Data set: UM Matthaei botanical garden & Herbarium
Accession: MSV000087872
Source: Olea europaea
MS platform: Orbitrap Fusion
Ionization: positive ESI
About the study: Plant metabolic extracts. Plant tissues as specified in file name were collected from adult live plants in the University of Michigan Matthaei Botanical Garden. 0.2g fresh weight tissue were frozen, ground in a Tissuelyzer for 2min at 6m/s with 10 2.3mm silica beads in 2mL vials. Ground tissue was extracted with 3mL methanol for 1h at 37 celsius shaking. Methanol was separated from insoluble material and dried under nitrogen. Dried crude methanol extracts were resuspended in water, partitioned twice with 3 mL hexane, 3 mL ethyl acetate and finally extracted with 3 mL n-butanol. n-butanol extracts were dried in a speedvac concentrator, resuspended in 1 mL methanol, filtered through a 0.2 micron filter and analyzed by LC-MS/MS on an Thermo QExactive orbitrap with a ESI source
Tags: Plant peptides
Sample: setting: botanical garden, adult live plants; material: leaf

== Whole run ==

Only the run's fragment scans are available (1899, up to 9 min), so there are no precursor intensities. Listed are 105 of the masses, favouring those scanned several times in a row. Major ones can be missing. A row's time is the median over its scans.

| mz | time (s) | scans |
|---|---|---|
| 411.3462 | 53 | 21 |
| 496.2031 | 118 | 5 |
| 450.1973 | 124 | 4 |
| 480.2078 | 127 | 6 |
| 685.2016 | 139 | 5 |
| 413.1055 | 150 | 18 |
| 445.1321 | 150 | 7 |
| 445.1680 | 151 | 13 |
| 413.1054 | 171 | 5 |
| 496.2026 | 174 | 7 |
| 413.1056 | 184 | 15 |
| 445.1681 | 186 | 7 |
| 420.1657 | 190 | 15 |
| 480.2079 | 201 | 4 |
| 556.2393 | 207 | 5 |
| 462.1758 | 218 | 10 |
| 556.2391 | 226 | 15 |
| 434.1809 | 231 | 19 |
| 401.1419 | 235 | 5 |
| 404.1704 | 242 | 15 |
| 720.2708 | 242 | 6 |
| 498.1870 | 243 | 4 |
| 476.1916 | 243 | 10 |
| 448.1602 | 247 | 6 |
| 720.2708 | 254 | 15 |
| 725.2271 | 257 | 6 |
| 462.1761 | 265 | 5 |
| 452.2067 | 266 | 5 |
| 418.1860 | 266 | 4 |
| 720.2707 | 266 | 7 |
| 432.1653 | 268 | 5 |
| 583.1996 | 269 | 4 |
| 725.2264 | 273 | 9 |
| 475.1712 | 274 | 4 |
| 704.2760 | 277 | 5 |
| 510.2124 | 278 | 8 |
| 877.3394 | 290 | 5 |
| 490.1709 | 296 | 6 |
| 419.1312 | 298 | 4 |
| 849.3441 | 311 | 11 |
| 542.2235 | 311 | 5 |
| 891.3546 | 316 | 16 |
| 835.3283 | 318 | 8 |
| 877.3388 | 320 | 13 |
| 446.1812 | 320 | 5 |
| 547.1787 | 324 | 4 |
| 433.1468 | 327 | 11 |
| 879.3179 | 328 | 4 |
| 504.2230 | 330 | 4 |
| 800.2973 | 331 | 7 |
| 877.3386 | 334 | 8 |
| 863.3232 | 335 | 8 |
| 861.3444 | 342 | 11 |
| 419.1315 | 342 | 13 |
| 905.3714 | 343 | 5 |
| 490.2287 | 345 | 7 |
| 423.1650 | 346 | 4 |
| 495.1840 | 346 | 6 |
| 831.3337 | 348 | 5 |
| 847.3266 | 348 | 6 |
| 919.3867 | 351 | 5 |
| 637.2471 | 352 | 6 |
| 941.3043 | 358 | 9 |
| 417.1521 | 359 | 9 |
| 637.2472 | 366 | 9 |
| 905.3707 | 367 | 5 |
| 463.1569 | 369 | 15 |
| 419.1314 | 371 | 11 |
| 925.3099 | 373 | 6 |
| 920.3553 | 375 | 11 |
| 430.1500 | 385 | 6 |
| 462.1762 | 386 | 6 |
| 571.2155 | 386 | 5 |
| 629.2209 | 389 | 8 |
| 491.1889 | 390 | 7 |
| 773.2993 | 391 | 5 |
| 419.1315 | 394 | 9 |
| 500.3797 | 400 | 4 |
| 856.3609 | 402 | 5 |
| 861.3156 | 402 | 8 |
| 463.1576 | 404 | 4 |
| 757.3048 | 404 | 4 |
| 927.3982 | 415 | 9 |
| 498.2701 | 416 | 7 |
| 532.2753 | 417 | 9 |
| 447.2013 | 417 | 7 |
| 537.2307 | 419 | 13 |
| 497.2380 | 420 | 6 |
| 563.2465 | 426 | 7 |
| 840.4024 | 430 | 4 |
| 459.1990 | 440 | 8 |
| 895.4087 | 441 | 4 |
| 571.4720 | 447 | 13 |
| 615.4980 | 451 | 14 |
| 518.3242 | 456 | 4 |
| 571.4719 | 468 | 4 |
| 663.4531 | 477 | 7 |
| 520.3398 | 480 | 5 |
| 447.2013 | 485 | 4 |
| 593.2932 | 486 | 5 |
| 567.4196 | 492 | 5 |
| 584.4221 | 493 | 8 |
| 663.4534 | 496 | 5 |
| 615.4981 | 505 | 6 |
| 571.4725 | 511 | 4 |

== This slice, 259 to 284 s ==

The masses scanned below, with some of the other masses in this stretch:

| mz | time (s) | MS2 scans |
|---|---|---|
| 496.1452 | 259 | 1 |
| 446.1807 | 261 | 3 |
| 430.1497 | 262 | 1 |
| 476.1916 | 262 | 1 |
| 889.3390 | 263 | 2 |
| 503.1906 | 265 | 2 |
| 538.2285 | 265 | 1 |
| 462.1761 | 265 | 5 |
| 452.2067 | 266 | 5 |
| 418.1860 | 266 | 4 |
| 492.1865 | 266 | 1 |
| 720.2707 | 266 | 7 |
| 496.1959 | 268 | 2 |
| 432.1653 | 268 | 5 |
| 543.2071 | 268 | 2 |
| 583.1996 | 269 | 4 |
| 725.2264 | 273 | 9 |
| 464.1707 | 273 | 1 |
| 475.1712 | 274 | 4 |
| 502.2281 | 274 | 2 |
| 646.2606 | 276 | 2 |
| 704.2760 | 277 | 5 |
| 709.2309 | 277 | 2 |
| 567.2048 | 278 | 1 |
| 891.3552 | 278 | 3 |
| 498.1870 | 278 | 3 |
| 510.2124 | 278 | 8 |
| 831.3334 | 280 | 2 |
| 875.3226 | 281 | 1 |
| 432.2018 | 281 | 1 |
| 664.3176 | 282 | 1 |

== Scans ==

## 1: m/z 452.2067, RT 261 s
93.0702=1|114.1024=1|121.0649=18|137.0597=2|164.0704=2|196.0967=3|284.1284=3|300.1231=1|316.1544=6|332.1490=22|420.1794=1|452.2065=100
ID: C26H30NO6+; most likely C26H29NO6 as [M+H]+. No structure assigned.
Peak formulas, by exact mass:
- m/z 121.0649 C8H9O+
- m/z 164.0704 C9H10NO2+
- m/z 196.0967 C10H14NO3+
- m/z 284.1284 C17H18NO3+
- m/z 300.1231 C17H18NO4+
- m/z 316.1544 C18H22NO4+
- m/z 332.1490 C18H22NO5+
- m/z 452.2065 precursor

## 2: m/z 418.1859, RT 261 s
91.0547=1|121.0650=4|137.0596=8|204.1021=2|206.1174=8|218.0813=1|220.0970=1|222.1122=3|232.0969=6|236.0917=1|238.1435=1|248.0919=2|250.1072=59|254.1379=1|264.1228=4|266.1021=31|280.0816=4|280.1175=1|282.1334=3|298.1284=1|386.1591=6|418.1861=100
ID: Best ion formula, uncertain: C22H28NO7+.
Peak formulas, by exact mass:
- m/z 121.0650 C8H9O+
- m/z 206.1174 C12H16NO2+
- m/z 222.1122 C12H16NO3+
- m/z 232.0969 C13H14NO3+
- m/z 250.1072 C13H16NO4+
- m/z 264.1228 C14H18NO4+
- m/z 266.1021 C13H16NO5+
- m/z 280.0816 C13H14NO6+
- m/z 282.1334 C14H20NO5+
- m/z 386.1591 C21H24NO6+ (CH4O lost)
- m/z 418.1861 precursor

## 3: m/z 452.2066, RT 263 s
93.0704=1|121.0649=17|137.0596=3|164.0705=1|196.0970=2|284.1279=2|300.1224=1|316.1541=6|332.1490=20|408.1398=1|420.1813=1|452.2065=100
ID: C26H30NO6+; most likely C26H29NO6 as [M+H]+. No structure assigned.
Peak formulas, by exact mass:
- m/z 121.0649 C8H9O+
- m/z 164.0705 C9H10NO2+
- m/z 196.0970 C10H14NO3+
- m/z 284.1279 C17H18NO3+
- m/z 300.1224 C17H18NO4+
- m/z 316.1541 C18H22NO4+
- m/z 332.1490 C18H22NO5+
- m/z 420.1813 C25H26NO5+ (CH4O lost)
- m/z 452.2065 precursor

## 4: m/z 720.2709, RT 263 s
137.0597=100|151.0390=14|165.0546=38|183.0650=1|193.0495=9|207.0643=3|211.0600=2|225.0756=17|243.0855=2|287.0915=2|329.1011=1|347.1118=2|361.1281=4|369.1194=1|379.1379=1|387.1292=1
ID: C31H46NO18+; most likely C31H42O18 as [M+NH4]+. No structure assigned.
Peak formulas, by exact mass:
- m/z 151.0390 C8H7O3+
- m/z 165.0546 C9H9O3+
- m/z 193.0495 C10H9O4+
- m/z 225.0756 C11H13O5+
Candidates for C31H42O18 [M+NH4]+, with the chance of each:
- 15% CC=C1C(OC2OC(CO)C(O)C(O)C2O)OC=C(C(=O)OC)C1CC(=O)OCCc1ccc(O)c(OC2OC(CO)C(O)C(O)C2O)c1
- 8% CC=C1C(OC2OC(CO)C(O)C(O)C2O)OC=C(C(=O)OC)C1CC(=O)OCCc1ccc(OC2OC(CO)C(O)C(O)C2O)c(O)c1
- 4% Neonuezhenide, CC=C1C(OC2OC(CO)C(O)C(O)C2O)OC=C(C(=O)OC)C1CC(=O)OCC1OC(OCCc2ccc(O)c(O)c2)C(O)C(O)C1O
- 73% not listed

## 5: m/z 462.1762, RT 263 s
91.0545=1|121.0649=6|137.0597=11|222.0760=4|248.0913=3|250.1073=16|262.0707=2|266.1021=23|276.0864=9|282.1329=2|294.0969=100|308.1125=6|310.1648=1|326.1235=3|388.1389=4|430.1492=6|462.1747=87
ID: Best ion formula, uncertain: C23H28NO9+. This ion alone may not settle the call.
Peak formulas, by exact mass:
- m/z 121.0649 C8H9O+
- m/z 250.1073 C13H16NO4+
- m/z 266.1021 C13H16NO5+
- m/z 276.0864 C14H14NO5+
- m/z 294.0969 C14H16NO6+
- m/z 308.1125 C15H18NO6+
- m/z 430.1492 C22H24NO8+ (CH4O lost)
- m/z 462.1747 precursor

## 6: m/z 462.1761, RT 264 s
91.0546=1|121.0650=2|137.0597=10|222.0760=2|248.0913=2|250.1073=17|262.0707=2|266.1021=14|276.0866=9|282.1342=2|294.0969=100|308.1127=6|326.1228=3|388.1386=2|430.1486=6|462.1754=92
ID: Best ion formula, uncertain: C23H28NO9+. This ion alone may not settle the call.
Peak formulas, by exact mass:
- m/z 250.1073 C13H16NO4+
- m/z 266.1021 C13H16NO5+
- m/z 276.0866 C14H14NO5+
- m/z 294.0969 C14H16NO6+
- m/z 308.1127 C15H18NO6+
- m/z 430.1486 C22H24NO8+ (CH4O lost)
- m/z 462.1754 precursor

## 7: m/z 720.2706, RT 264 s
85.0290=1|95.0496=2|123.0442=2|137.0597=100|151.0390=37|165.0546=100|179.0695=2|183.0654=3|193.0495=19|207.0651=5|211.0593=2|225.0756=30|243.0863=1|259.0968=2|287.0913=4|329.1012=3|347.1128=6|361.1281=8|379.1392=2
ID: C31H46NO18+; most likely C31H42O18 as [M+NH4]+. No structure assigned.
Peak formulas, by exact mass:
- m/z 151.0390 C8H7O3+
- m/z 165.0546 C9H9O3+
- m/z 193.0495 C10H9O4+
- m/z 207.0651 C11H11O4+
- m/z 225.0756 C11H13O5+
- m/z 347.1128 C18H19O7+
- m/z 361.1281 C19H21O7+
Candidates for C31H42O18 [M+NH4]+, with the chance of each:
- 15% CC=C1C(OC2OC(CO)C(O)C(O)C2O)OC=C(C(=O)OC)C1CC(=O)OCCc1ccc(O)c(OC2OC(CO)C(O)C(O)C2O)c1
- 8% CC=C1C(OC2OC(CO)C(O)C(O)C2O)OC=C(C(=O)OC)C1CC(=O)OCCc1ccc(OC2OC(CO)C(O)C(O)C2O)c(O)c1
- 4% Neonuezhenide, CC=C1C(OC2OC(CO)C(O)C(O)C2O)OC=C(C(=O)OC)C1CC(=O)OCC1OC(OCCc2ccc(O)c(O)c2)C(O)C(O)C1O
- 73% not listed

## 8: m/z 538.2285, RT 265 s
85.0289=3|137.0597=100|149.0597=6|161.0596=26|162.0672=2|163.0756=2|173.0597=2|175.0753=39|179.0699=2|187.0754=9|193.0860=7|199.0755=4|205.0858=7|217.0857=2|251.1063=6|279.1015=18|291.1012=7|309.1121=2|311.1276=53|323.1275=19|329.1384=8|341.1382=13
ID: [M+NH4]+ of C26H32O11; a weak lead is COc1cc(C2Oc3c(OC)cc(C=CCO)cc3C2COC2OC(CO)C(O)C(O)C2O)ccc1O or something close to it.
Peak formulas, by exact mass:
- m/z 149.0597 C9H9O2+
- m/z 161.0596 C10H9O2+
- m/z 175.0753 C11H11O2+
- m/z 187.0754 C12H11O2+
- m/z 193.0860 C11H13O3+
- m/z 205.0858 C12H13O3+
- m/z 251.1063 C17H15O2+
- m/z 279.1015 C18H15O3+
- m/z 291.1012 C19H15O3+
- m/z 311.1276 C19H19O4+
- m/z 329.1384 C19H21O5+
- m/z 341.1382 C20H21O5+

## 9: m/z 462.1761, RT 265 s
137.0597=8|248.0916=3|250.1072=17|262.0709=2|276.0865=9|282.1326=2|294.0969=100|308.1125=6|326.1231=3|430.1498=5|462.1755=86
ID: Best ion formula, uncertain: C23H28NO9+. This ion alone may not settle the call.
Peak formulas, by exact mass:
- m/z 250.1072 C13H16NO4+
- m/z 276.0865 C14H14NO5+
- m/z 294.0969 C14H16NO6+
- m/z 308.1125 C15H18NO6+
- m/z 430.1498 C22H24NO8+ (CH4O lost)
- m/z 462.1755 precursor

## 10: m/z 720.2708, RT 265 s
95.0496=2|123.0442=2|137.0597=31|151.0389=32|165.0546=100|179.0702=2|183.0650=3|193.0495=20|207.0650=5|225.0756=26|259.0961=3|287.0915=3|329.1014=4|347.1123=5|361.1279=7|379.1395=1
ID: C31H46NO18+; most likely C31H42O18 as [M+NH4]+. No structure assigned. Class: Prenol lipids.
Peak formulas, by exact mass:
- m/z 151.0389 C8H7O3+
- m/z 165.0546 C9H9O3+
- m/z 193.0495 C10H9O4+
- m/z 207.0650 C11H11O4+
- m/z 225.0756 C11H13O5+
- m/z 347.1123 C18H19O7+
- m/z 361.1279 C19H21O7+
Candidates for C31H42O18 [M+NH4]+, with the chance of each:
- 15% CC=C1C(OC2OC(CO)C(O)C(O)C2O)OC=C(C(=O)OC)C1CC(=O)OCCc1ccc(O)c(OC2OC(CO)C(O)C(O)C2O)c1
- 8% CC=C1C(OC2OC(CO)C(O)C(O)C2O)OC=C(C(=O)OC)C1CC(=O)OCCc1ccc(OC2OC(CO)C(O)C(O)C2O)c(O)c1
- 4% Neonuezhenide, CC=C1C(OC2OC(CO)C(O)C(O)C2O)OC=C(C(=O)OC)C1CC(=O)OCC1OC(OCCc2ccc(O)c(O)c2)C(O)C(O)C1O
- 73% not listed

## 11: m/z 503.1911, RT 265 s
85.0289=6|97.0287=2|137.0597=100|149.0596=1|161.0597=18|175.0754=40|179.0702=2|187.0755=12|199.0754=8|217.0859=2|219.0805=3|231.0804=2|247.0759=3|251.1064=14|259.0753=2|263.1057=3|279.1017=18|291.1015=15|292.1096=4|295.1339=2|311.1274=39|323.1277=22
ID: Comes out with scan 8, and together they fit one molecule, C26H32O11, as [M+NH4]+ there and [M+H-H2O]+ here. The ion is then C26H31O10+.
Peak formulas, by exact mass:
- m/z 85.0289 C4H5O2+
- m/z 161.0597 C10H9O2+
- m/z 175.0754 C11H11O2+
- m/z 187.0755 C12H11O2+
- m/z 199.0754 C13H11O2+
- m/z 251.1064 C17H15O2+
- m/z 279.1017 C18H15O3+
- m/z 291.1015 C19H15O3+
- m/z 311.1274 C19H19O4+
- m/z 323.1277 C20H19O4+

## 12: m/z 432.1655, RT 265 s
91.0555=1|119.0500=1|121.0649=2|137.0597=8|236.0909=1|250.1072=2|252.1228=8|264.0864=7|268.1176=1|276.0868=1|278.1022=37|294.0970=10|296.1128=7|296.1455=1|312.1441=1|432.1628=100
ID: Best ion formula, uncertain: C22H26NO8+.
Peak formulas, by exact mass:
- m/z 121.0649 C8H9O+
- m/z 250.1072 C13H16NO4+
- m/z 252.1228 C13H18NO4+
- m/z 264.0864 C13H14NO5+
- m/z 278.1022 C14H16NO5+
- m/z 294.0970 C14H16NO6+
- m/z 296.1128 C14H18NO6+
- m/z 432.1628 precursor

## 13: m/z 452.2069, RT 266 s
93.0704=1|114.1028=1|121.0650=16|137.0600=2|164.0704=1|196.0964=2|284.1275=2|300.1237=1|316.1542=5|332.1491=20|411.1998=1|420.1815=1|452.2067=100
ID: C26H30NO6+; most likely C26H29NO6 as [M+H]+. No structure assigned.
Peak formulas, by exact mass:
- m/z 121.0650 C8H9O+
- m/z 164.0704 C9H10NO2+
- m/z 196.0964 C10H14NO3+
- m/z 284.1275 C17H18NO3+
- m/z 300.1237 C17H18NO4+
- m/z 316.1542 C18H22NO4+
- m/z 332.1491 C18H22NO5+
- m/z 420.1815 C25H26NO5+ (CH4O lost)
- m/z 452.2067 precursor

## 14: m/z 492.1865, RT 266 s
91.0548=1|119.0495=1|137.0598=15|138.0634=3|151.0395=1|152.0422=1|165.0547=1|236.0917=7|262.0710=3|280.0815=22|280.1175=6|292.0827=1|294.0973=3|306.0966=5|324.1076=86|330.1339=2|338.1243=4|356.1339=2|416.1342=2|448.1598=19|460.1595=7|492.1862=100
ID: Best ion formula, uncertain: C24H30NO10+. This scan alone may not settle the call.
Peak formulas, by exact mass:
- m/z 236.0917 C12H14NO4+
- m/z 280.0815 C13H14NO6+
- m/z 280.1175 C14H18NO5+
- m/z 306.0966 C15H16NO6+
- m/z 324.1076 C15H18NO7+
- m/z 338.1243 C16H20NO7+
- m/z 448.1598 C22H26NO9+ (C2H4O lost)
- m/z 460.1595 C23H26NO9+ (CH4O lost)
- m/z 492.1862 precursor

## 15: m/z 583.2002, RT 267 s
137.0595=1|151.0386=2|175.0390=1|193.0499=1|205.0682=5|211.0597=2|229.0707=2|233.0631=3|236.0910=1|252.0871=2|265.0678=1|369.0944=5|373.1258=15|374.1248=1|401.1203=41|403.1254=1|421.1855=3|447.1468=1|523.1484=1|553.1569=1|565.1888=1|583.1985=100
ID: C25H36NaO14+; most likely C25H36O14 as [M+Na]+. No structure assigned.
Peak formulas, by exact mass:
- m/z 151.0386 C8H7O3+
- m/z 205.0682 C6H14NaO6+
- m/z 229.0707 C10H13O6+
- m/z 233.0631 C7H14NaO7+
- m/z 373.1258 C18H22NaO7+
- m/z 401.1203 C19H22NaO8+
- m/z 421.1855 C22H29O8+
- m/z 583.1985 precursor

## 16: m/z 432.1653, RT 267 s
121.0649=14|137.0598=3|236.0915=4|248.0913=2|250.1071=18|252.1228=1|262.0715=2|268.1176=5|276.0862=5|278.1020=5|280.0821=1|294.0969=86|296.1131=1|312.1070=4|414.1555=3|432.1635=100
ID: Best ion formula, uncertain: C22H26NO8+.
Peak formulas, by exact mass:
- m/z 121.0649 C8H9O+
- m/z 236.0915 C12H14NO4+
- m/z 250.1071 C13H16NO4+
- m/z 268.1176 C13H18NO5+
- m/z 276.0862 C14H14NO5+
- m/z 278.1020 C14H16NO5+
- m/z 294.0969 C14H16NO6+
- m/z 312.1070 C14H18NO7+
- m/z 432.1635 precursor

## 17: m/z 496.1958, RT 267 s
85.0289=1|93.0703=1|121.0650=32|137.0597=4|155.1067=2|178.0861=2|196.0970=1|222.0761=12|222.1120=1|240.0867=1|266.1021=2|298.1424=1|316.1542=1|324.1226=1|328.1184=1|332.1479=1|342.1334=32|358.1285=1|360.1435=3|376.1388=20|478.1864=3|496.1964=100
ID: Ranked ion formulas (unconfirmed): C27H30NO8+, score 0.75; C19H34N3O10S+, score 0.22. Under C27H30NO8+: assigned ions: 478.1864 C27H28NO7+, 376.1388 C19H22NO7+, 360.1435 C19H22NO6+, 342.1334 C19H20NO5+, 324.1226 C19H18NO4+, 266.1021 C13H16NO5+, 222.0761 C11H12NO4+, 178.0861 C10H12NO2+, 155.1067 C9H15O2+, 121.0650 C8H9O+. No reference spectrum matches.

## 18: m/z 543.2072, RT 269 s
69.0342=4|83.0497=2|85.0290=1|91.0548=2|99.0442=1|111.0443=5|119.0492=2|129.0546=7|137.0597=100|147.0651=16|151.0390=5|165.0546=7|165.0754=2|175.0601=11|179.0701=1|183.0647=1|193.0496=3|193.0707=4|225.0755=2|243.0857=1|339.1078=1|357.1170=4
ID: C25H35O13+; most likely C25H34O13 as [M+H]+. No structure assigned.
Peak formulas, by exact mass:
- m/z 69.0342 C4H5O+
- m/z 111.0443 C6H7O2+
- m/z 129.0546 C6H9O3+
- m/z 147.0651 C6H11O4+
- m/z 151.0390 C8H7O3+
- m/z 165.0546 C9H9O3+
- m/z 175.0601 C7H11O5+

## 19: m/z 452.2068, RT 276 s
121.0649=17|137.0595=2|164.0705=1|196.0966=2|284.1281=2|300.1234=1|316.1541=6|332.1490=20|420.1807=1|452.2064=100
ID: C26H30NO6+; most likely C26H29NO6 as [M+H]+. No structure assigned.
Peak formulas, by exact mass:
- m/z 121.0649 C8H9O+
- m/z 164.0705 C9H10NO2+
- m/z 196.0966 C10H14NO3+
- m/z 284.1281 C17H18NO3+
- m/z 300.1234 C17H18NO4+
- m/z 316.1541 C18H22NO4+
- m/z 332.1490 C18H22NO5+
- m/z 420.1807 C25H26NO5+ (CH4O lost)
- m/z 452.2064 precursor

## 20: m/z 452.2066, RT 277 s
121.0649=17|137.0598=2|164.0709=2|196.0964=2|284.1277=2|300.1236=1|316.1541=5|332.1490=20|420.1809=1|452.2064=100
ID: C26H30NO6+; most likely C26H29NO6 as [M+H]+. No structure assigned.
Peak formulas, by exact mass:
- m/z 121.0649 C8H9O+
- m/z 164.0709 C9H10NO2+
- m/z 196.0964 C10H14NO3+
- m/z 284.1277 C17H18NO3+
- m/z 300.1236 C17H18NO4+
- m/z 316.1541 C18H22NO4+
- m/z 332.1490 C18H22NO5+
- m/z 420.1809 C25H26NO5+ (CH4O lost)
- m/z 452.2064 precursor

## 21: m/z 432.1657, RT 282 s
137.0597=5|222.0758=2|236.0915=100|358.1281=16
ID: The ion is C22H26NO8+.
Peak formulas, by exact mass:
- m/z 236.0915 C12H14NO4+
- m/z 358.1281 C19H20NO6+ (C3H6O2 lost)

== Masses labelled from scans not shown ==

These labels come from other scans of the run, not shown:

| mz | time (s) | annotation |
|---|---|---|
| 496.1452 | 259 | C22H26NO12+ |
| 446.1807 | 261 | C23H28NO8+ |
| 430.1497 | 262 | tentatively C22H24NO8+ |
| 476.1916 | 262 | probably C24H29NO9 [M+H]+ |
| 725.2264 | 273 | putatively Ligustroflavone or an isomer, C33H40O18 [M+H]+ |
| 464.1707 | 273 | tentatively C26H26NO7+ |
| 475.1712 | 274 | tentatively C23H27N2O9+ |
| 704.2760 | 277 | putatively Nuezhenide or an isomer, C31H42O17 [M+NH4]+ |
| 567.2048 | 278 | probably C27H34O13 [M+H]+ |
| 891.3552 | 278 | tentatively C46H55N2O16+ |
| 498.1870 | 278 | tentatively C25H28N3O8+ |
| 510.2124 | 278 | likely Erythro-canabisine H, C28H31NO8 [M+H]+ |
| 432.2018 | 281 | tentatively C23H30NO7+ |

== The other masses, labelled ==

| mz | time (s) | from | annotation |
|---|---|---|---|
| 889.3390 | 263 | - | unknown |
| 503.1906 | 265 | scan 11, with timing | probably [M+H-H2O]+ of the molecule that gives 538.2285 (C26H32O11) |
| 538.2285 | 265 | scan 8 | tentatively COc1cc(C2Oc3c(OC)cc(C=CCO)cc3C2COC2OC(CO)C(O)C(O)C2O)ccc1O or an isomer, C26H32O11 [M+NH4]+ |
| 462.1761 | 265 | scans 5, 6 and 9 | tentatively C23H28NO9+ |
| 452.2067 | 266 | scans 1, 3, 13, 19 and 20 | probably C26H29NO6 [M+H]+ |
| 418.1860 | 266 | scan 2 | tentatively C22H28NO7+ |
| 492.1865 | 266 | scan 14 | tentatively C24H30NO10+ |
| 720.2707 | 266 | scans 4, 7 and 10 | probably C31H42O18 [M+NH4]+ |
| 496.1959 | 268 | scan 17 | unknown |
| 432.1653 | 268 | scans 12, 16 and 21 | tentatively C22H26NO8+ |
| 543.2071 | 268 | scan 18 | probably C25H34O13 [M+H]+ |
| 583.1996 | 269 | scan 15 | probably C25H36O14 [M+Na]+ |
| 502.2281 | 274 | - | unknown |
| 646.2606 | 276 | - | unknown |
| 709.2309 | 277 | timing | probably [M+Na]+ of the molecule that gives 704.2760 (putatively Nuezhenide or an isomer) |
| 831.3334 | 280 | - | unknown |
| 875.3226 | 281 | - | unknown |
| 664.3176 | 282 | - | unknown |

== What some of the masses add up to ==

- At 265 s, 2 masses probably come from one molecule, tentatively COc1cc(C2Oc3c(OC)cc(C=CCO)cc3C2COC2OC(CO)C(O)C(O)C2O)ccc1O or an isomer (C26H32O11): 538.2285 [M+NH4]+ and 503.1906 [M+H-H2O]+.
- At 277 s, 2 masses probably come from one molecule, putatively Nuezhenide or an isomer (C31H42O17): 704.2760 [M+NH4]+ and 709.2309 [M+Na]+.